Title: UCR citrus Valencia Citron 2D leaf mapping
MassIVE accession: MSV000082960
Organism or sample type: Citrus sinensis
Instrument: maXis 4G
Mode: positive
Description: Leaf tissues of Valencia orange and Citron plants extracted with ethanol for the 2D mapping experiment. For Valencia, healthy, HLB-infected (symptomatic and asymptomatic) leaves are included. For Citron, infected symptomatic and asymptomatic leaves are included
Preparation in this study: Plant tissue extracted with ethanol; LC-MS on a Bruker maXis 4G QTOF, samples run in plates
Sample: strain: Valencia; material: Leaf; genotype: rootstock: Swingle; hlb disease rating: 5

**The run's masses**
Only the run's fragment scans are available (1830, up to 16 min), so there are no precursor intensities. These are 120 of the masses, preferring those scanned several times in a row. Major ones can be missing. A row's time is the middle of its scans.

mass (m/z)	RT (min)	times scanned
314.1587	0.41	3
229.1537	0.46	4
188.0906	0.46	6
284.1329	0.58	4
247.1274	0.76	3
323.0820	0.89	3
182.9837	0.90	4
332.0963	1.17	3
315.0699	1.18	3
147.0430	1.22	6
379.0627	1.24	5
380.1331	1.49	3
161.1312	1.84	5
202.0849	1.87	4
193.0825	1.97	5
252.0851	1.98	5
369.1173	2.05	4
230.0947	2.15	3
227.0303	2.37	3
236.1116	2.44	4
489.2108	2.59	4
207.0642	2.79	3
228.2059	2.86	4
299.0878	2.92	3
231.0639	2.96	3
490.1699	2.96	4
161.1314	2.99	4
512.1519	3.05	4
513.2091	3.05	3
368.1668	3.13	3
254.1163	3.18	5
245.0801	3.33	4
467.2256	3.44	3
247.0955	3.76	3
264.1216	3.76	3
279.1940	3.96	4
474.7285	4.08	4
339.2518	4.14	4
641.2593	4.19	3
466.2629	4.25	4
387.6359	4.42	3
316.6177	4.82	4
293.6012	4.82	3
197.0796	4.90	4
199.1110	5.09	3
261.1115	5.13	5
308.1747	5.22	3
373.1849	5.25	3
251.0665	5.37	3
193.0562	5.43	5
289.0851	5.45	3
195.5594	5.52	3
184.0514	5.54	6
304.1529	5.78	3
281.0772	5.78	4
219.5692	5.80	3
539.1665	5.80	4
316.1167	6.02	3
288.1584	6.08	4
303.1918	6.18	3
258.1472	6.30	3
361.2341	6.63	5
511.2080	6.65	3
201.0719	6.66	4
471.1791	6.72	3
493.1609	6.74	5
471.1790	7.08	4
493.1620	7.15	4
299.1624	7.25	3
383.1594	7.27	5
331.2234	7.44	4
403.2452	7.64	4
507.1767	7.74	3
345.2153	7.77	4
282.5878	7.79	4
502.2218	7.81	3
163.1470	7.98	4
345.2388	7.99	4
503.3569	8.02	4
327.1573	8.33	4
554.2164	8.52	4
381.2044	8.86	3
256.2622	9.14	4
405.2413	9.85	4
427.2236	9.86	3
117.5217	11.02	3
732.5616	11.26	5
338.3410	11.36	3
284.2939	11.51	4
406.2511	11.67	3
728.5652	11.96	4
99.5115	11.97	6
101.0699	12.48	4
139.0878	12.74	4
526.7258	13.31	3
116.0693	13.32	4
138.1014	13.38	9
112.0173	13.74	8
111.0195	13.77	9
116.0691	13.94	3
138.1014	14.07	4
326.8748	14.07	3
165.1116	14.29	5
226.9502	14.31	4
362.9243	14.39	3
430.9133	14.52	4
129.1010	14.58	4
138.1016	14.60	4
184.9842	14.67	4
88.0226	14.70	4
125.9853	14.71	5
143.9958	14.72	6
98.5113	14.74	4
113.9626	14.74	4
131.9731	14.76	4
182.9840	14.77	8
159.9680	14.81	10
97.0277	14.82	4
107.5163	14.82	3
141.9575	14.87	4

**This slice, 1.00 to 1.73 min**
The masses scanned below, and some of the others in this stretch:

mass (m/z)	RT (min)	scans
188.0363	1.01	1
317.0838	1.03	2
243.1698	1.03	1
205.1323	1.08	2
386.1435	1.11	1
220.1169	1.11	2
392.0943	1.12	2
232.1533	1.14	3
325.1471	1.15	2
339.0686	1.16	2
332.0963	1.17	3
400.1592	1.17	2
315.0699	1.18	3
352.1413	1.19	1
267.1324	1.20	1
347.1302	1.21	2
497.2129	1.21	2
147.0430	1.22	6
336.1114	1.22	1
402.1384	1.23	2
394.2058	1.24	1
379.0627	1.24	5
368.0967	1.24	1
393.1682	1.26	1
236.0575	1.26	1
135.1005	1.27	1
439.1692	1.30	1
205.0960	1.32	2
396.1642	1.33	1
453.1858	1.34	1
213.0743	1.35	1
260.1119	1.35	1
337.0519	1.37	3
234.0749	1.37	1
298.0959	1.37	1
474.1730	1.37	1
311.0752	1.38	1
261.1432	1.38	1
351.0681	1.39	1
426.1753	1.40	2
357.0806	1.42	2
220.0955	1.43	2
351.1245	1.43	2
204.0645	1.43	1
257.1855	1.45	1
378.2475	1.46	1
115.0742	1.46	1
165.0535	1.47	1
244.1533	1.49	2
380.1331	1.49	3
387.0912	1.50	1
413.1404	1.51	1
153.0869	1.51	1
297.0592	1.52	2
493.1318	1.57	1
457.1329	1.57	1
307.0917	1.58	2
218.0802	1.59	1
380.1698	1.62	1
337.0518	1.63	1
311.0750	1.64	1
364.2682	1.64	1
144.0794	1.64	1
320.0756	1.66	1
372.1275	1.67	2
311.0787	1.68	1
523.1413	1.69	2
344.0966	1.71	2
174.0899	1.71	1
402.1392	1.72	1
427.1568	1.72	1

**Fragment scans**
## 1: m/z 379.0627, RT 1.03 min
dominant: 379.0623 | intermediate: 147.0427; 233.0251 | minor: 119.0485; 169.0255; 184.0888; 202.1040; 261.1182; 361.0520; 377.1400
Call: Mass differences fit H2O to 361.0520. Ion formula probably C15H16NaO10+. This scan alone may not settle the call.

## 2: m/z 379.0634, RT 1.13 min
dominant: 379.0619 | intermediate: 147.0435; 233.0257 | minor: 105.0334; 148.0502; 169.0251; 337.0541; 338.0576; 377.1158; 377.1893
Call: Mass differences fit C2H2O to 337.0541. Ion formula probably C15H16NaO10+. This scan alone may not settle the call.
Chance of each structure for C15H16O10 [M+Na]+:
  Coumaroyl + C6H9O8, O=C(C=Cc1ccc(O)cc1)OC(C(=O)O)C(O)C(O)C(O)C(=O)O 0.15
  not listed 0.85

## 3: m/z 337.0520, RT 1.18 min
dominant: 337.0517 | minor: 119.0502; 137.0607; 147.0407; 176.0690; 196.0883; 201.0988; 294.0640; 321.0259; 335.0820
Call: Composition C13H14NaO9+; not identified further. Another ion of the same compound would help confirm this.

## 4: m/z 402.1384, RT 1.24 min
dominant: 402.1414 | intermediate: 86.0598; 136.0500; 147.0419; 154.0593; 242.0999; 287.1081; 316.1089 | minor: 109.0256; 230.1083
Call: Low-mass fragments fit 86.0598 C4H8NO+.

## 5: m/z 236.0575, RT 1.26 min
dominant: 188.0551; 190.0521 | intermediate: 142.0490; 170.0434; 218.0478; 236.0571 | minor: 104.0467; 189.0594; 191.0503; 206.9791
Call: Mass differences fit H2O to 218.0478, CH2O2 to 190.0521, CH4S to 188.0551. Likely formula C8H13NO5S ([M+H]+, ion C8H14NO5S+). Class: Carboxylic acids and derivatives.

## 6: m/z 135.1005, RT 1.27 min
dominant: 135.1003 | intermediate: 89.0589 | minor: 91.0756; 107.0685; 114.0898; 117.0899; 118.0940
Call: Likely formula C6H14O3 ([M+H]+, ion C6H15O3+).
Chance of each structure for C6H14O3 [M+H]+:
  2-(2-Ethoxyethoxy)ethanol, CCOCCOCCO 0.29
  not listed 0.71

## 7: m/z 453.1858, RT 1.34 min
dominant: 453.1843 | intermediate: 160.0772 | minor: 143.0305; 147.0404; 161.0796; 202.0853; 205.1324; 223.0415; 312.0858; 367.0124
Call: Composition C21H29N2O9+; not identified further. This scan alone may not settle the call.

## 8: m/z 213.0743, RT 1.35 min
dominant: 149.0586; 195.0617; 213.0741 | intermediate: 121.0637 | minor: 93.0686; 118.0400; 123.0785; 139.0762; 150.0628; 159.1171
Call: Mass differences fit CH2O2 + H2O to 149.0586. Likely formula C10H12O5 ([M+H]+, ion C10H13O5+).

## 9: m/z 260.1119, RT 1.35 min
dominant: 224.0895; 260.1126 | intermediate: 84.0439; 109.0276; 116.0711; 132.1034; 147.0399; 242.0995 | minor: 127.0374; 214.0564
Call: Mass differences fit H2O to 242.0995, 2 H2O to 224.0895. Ion formula probably C11H18NO6+.

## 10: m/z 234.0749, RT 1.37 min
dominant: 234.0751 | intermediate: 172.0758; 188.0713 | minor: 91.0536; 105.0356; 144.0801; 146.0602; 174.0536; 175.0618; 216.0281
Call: Mass differences fit C2H4O2 to 174.0536. Composition C12H12NO4+; not identified further.

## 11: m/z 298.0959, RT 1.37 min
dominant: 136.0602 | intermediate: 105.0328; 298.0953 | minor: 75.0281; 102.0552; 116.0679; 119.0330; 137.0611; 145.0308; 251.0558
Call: Likely 5'-methylthioadenosine, CSCC1OC(n2cnc3c(N)ncnc32)C(O)C1O (C11H15N5O3S, [M+H]+).
Chance of each structure for C11H15N5O3S [M+H]+:
  5'-methylthioadenosine, CSCC1OC(n2cnc3c(N)ncnc32)C(O)C1O 0.78
  not listed 0.22

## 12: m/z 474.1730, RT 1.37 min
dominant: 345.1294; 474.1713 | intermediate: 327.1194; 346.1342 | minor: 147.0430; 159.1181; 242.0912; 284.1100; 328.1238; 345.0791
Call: Mass differences fit C5H7NO3 to 345.1294. [M+H]+ of C20H23N7O7; best candidate, uncertain: Folinic acid, Nc1nc(=O)c2c([nH]1)NCC(CNc1ccc(C(=O)NC(CCC(=O)O)C(=O)O)cc1)N2C=O. Class: Carboxylic acids and derivatives. This scan alone may not settle the call.
Chance of each structure for C20H23N7O7 [M+H]+:
  Folinic acid, Nc1nc(=O)c2c([nH]1)NCC(CNc1ccc(C(=O)NC(CCC(=O)O)C(=O)O)cc1)N2C=O 0.64
  CN1C(=O)c2nc(N)nc(=O)n2CC1CNc1ccc(C(=O)NC(CCC(=O)O)C(=O)O)cc1 0.04
  10-Formyltetrahydrofolate, Nc1nc2c(c(=O)[nH]1)NC(CN(C=O)c1ccc(C(=O)NC(CCC(=O)O)C(=O)O)cc1)CN2 0.03
  not listed 0.29

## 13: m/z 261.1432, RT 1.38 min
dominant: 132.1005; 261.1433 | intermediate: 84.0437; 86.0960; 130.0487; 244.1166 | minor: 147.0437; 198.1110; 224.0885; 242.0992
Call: C11H20N2O5, [M+H]+: gamma-Glutamylleucine or an isomer (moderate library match). O=C(CCC(N)C(=O)O)NC(CC(C)C)C(=O)O

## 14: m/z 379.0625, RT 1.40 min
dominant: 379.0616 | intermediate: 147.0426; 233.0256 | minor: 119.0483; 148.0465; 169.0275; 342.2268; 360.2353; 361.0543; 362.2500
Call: Ion formula probably C15H16NaO10+. This scan alone may not settle the call.
Chance of each structure for C15H16O10 [M+Na]+:
  Coumaroyl + C6H9O8, O=C(C=Cc1ccc(O)cc1)OC(C(=O)O)C(O)C(O)C(O)C(=O)O 0.14
  not listed 0.86

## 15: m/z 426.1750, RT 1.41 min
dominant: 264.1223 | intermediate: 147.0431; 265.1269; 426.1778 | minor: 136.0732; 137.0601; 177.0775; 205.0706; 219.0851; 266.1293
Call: Mass differences fit C6H10O5 to 264.1223. Peaks explained: 264.1223 C14H18NO4+, 219.0851 C9H15O6+, 205.0706 C8H13O6+, 147.0431 C9H7O2+, 137.0601 C8H9O2+. Likely formula C20H27NO9 ([M+H]+, ion C20H28NO9+).

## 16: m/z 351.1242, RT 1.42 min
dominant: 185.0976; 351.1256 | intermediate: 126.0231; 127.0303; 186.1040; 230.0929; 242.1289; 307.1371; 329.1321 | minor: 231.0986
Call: Ion formula probably C14H23O10+. This scan alone may not settle the call.

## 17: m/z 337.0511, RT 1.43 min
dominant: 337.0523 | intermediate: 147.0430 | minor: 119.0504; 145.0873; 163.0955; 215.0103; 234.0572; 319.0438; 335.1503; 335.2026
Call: Tentative formulas, best first: C9H14N4O8P+ 0.08.

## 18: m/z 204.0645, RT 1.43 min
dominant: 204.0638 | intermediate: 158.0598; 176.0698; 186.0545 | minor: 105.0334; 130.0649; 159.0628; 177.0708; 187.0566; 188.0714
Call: Mass differences fit H2O to 186.0545, CO to 176.0698, CH2O2 to 158.0598, C2H2O3 to 130.0649. Composition C11H10NO3+; not identified further. This scan alone may not settle the call.

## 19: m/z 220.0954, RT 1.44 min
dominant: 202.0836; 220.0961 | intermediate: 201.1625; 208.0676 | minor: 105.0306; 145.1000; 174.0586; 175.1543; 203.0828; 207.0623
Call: Mass differences fit H2O to 202.0836. Assigned product ions: 202.0836 C12H12NO2+, 145.1000 C11H13+. Composition C12H14NO3+; not identified further.

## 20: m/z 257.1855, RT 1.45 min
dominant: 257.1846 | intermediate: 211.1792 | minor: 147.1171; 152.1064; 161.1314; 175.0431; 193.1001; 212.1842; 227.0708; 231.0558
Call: Mass differences fit CH2O2 to 211.1792. Low-mass fragments fit 161.1314 C12H17+.

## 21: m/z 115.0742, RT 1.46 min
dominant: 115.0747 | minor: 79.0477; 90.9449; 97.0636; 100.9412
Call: Mass differences fit H2O to 97.0636. Ion formula probably C6H11O2+.

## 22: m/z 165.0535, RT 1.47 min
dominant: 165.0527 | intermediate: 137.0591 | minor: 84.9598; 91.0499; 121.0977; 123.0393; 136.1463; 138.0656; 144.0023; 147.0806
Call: Mass differences fit CO to 137.0591. Ion formula probably C9H9O3+.

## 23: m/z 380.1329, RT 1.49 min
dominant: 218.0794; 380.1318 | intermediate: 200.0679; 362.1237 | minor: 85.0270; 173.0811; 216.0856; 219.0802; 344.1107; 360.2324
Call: Mass differences fit H2O to 362.1237, 2 H2O to 344.1107, C6H10O5 to 218.0794, C6H12O6 to 200.0679. Tentative formulas, best first: C18H22NO8+ 0.73. Top candidate: [M+H]+ of C18H21NO8.

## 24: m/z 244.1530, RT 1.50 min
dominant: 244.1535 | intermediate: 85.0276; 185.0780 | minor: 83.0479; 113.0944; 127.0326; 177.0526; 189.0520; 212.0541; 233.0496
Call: Mass differences fit C3H9N to 185.0780. Peaks explained: 185.0780 C9H13O4+, 85.0276 C4H5O2+, 83.0479 C5H7O+. Ion formula probably C12H22NO4+.

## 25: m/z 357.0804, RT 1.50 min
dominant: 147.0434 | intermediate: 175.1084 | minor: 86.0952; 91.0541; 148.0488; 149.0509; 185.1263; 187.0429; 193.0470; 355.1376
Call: Likely Coumaroyl + C6H9O8, O=C(C=Cc1ccc(O)cc1)OC(C(=O)O)C(O)C(O)C(O)C(=O)O (C15H16O10, [M+H]+). This scan alone may not settle the call.
Chance of each structure for C15H16O10 [M+H]+:
  Coumaroyl + C6H9O8, O=C(C=Cc1ccc(O)cc1)OC(C(=O)O)C(O)C(O)C(O)C(=O)O 0.75
  not listed 0.25

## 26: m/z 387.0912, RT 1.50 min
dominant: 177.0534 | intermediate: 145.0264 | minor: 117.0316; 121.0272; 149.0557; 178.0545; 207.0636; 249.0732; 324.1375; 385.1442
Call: Likely formula C16H18O11 ([M+H]+, ion C16H19O11+). This scan alone may not settle the call.

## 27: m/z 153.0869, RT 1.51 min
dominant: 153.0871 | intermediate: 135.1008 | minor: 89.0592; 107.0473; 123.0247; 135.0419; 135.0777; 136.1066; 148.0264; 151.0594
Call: Low-mass fragments fit 89.0592 C4H9O2+.

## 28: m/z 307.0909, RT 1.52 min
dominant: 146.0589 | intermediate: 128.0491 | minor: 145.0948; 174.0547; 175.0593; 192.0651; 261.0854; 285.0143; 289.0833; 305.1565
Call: Ion formula probably C14H15N2O6+. Class: Carboxylic acids and derivatives.
Chance of each structure for C14H14N2O6 [M+H]+:
  2-oxindole-3-acetyl-aspartic acid, O=C(O)CC(NC(=O)CC1C(=O)Nc2ccccc21)C(=O)O 0.38
  not listed 0.62

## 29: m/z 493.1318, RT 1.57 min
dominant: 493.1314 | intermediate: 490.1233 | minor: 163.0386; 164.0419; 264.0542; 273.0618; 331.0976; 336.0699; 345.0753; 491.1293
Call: Composition C21H26NaO12+; not identified further.

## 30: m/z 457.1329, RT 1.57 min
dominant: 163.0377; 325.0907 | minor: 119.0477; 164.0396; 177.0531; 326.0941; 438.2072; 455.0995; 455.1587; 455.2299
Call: Mass differences fit C5H8O4 to 325.0907. Assigned product ions: 325.0907 C15H17O8+, 177.0531 C10H9O3+, 163.0377 C9H7O3+, 119.0477 C8H7O+. Likely formula C20H24O12 ([M+H]+, ion C20H25O12+).
Chance of each structure for C20H24O12 [M+H]+:
  O=c1ccc2c(OC3OC(COC4OCC(O)(CO)C4O)C(O)C(O)C3O)cccc2o1 0.20
  apiosylskimmin, O=c1ccc2ccc(OC3OC(COC4OCC(O)(CO)C4O)C(O)C(O)C3O)cc2o1 0.08
  O=c1ccc2ccc(OC3OC(COC4OCC(O)C(O)C4O)C(O)C(O)C3O)cc2o1 0.04
  O=c1ccc2ccc(OC3OC(CO)C(O)C(O)C3OC3OCC(O)(CO)C3O)cc2o1 0.04
  not listed 0.64

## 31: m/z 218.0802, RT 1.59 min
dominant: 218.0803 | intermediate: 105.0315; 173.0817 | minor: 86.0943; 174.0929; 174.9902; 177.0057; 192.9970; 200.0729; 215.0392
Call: Likely formula C12H11NO3 ([M+H]+, ion C12H12NO3+).

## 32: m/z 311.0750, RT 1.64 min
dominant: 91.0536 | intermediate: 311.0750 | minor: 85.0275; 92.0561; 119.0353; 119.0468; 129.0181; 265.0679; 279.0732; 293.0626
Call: Mass differences fit CH2O2 to 265.0679. Fragment formulas: 265.0679 C13H13O6+, 91.0536 C7H7+, 85.0275 C4H5O2+. Likely formula C14H14O8 ([M+H]+, ion C14H15O8+).

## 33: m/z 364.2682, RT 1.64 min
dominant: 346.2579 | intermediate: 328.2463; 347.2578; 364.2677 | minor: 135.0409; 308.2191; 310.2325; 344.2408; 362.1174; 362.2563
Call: Mass differences fit H2O to 346.2579, 2 H2O to 328.2463. Likely formula C18H37NO6 ([M+H]+, ion C18H38NO6+). This scan alone may not settle the call.
Chance of each structure for C18H37NO6 [M+H]+:
  OCCCC(O)CCCCCCCCC(O)C1NC(CO)C(O)C1O 0.10
  OCCCC(O)C(O)CCCCCCCCC1NC(CO)C(O)C1O 0.04
  OCCCCC(O)CCCCCCCC(O)C1NC(CO)C(O)C1O (in silico) 0.04
  not listed 0.82

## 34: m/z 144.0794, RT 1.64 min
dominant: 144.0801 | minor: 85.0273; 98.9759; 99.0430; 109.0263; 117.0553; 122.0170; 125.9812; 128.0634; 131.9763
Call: Ion formula probably C10H10N+. This scan alone may not settle the call.

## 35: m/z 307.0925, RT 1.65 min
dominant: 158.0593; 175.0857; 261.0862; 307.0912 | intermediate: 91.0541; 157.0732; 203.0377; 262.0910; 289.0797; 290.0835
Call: Mass differences fit H2O to 289.0797, CH2O2 to 261.0862. Ion formula probably C14H15N2O6+. This scan alone may not settle the call.

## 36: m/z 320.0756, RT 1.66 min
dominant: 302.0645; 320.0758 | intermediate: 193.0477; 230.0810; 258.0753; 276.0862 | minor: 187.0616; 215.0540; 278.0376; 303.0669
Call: Likely formula C15H13NO7 ([M+H]+, ion C15H14NO7+).

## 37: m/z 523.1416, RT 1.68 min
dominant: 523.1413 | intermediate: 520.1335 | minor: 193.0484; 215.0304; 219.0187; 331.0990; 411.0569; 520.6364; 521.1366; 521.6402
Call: Composition C22H28NaO13+; not identified further.

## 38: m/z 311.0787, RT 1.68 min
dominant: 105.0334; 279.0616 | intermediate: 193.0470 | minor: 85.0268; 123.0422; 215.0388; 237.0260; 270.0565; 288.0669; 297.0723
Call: Reads as metal adduct ion.

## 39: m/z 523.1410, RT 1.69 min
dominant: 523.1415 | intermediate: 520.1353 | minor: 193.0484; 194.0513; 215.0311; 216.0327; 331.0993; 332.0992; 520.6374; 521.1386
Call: Composition C22H28NaO13+; not identified further.

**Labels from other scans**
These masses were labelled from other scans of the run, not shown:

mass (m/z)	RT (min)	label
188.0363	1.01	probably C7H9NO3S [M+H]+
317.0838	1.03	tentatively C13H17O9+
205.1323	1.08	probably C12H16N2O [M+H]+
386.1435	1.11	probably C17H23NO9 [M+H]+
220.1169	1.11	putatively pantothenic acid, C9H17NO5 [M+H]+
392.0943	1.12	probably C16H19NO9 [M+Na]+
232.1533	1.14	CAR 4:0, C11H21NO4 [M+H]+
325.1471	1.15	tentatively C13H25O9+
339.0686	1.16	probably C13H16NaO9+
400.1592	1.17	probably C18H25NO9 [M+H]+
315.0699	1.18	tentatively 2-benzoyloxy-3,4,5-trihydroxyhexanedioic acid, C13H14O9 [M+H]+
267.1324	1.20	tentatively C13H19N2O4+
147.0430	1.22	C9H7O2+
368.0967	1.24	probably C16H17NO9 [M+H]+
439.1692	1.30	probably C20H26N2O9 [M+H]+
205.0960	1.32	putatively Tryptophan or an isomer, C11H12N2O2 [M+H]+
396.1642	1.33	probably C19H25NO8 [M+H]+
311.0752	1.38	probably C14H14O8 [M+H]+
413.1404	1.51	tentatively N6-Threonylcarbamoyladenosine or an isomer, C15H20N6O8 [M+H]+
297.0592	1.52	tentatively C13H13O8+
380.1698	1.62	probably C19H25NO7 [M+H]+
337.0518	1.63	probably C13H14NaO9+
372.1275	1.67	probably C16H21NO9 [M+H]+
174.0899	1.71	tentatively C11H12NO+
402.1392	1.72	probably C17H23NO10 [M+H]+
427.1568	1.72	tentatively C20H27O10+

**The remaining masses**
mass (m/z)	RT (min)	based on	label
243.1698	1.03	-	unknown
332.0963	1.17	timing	probably [M+NH4]+ of the molecule that gives 315.0699 (C13H14O9)
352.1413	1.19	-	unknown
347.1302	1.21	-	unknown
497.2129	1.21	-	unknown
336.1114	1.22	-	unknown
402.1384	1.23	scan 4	unknown
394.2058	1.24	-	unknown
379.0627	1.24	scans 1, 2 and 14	tentatively C15H16NaO10+
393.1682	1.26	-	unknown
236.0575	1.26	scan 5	probably C8H13NO5S [M+H]+
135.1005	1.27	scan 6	probably C6H14O3 [M+H]+
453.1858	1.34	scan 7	probably C21H29N2O9+
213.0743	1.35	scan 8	probably C10H12O5 [M+H]+
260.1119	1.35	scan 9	tentatively C11H18NO6+
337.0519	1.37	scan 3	probably C13H14NaO9+
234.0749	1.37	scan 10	probably C12H12NO4+
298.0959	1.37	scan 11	likely 5'-methylthioadenosine, C11H15N5O3S [M+H]+
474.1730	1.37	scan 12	tentatively Folinic acid, C20H23N7O7 [M+H]+
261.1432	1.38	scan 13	tentatively gamma-Glutamylleucine or an isomer, C11H20N2O5 [M+H]+
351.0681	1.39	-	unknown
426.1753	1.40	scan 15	probably C20H27NO9 [M+H]+
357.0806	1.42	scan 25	likely Coumaroyl + C6H9O8, C15H16O10 [M+H]+
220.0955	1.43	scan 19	probably C12H14NO3+
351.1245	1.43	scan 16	tentatively C14H23O10+
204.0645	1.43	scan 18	probably C11H10NO3+
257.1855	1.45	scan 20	unknown
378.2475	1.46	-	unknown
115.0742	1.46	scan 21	tentatively C6H11O2+
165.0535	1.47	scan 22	tentatively C9H9O3+
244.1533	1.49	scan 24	tentatively C12H22NO4+
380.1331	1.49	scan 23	unknown
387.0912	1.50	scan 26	probably C16H18O11 [M+H]+
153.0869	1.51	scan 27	unknown
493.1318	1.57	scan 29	probably C21H26NaO12+
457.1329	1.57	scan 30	probably C20H24O12 [M+H]+
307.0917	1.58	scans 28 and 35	tentatively C14H15N2O6+
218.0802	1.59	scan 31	probably C12H11NO3 [M+H]+
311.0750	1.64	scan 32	probably C14H14O8 [M+H]+
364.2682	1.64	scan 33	probably C18H37NO6 [M+H]+
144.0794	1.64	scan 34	tentatively C10H10N+
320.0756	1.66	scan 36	probably C15H13NO7 [M+H]+
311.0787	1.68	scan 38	probably a metal adduct ion
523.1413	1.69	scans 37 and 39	probably C22H28NaO13+
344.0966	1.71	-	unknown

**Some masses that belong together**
- At 1.18 min, 2 masses probably come from one molecule, tentatively 2-benzoyloxy-3,4,5-trihydroxyhexanedioic acid (C13H14O9): 315.0699 [M+H]+ and 332.0963 [M+NH4]+.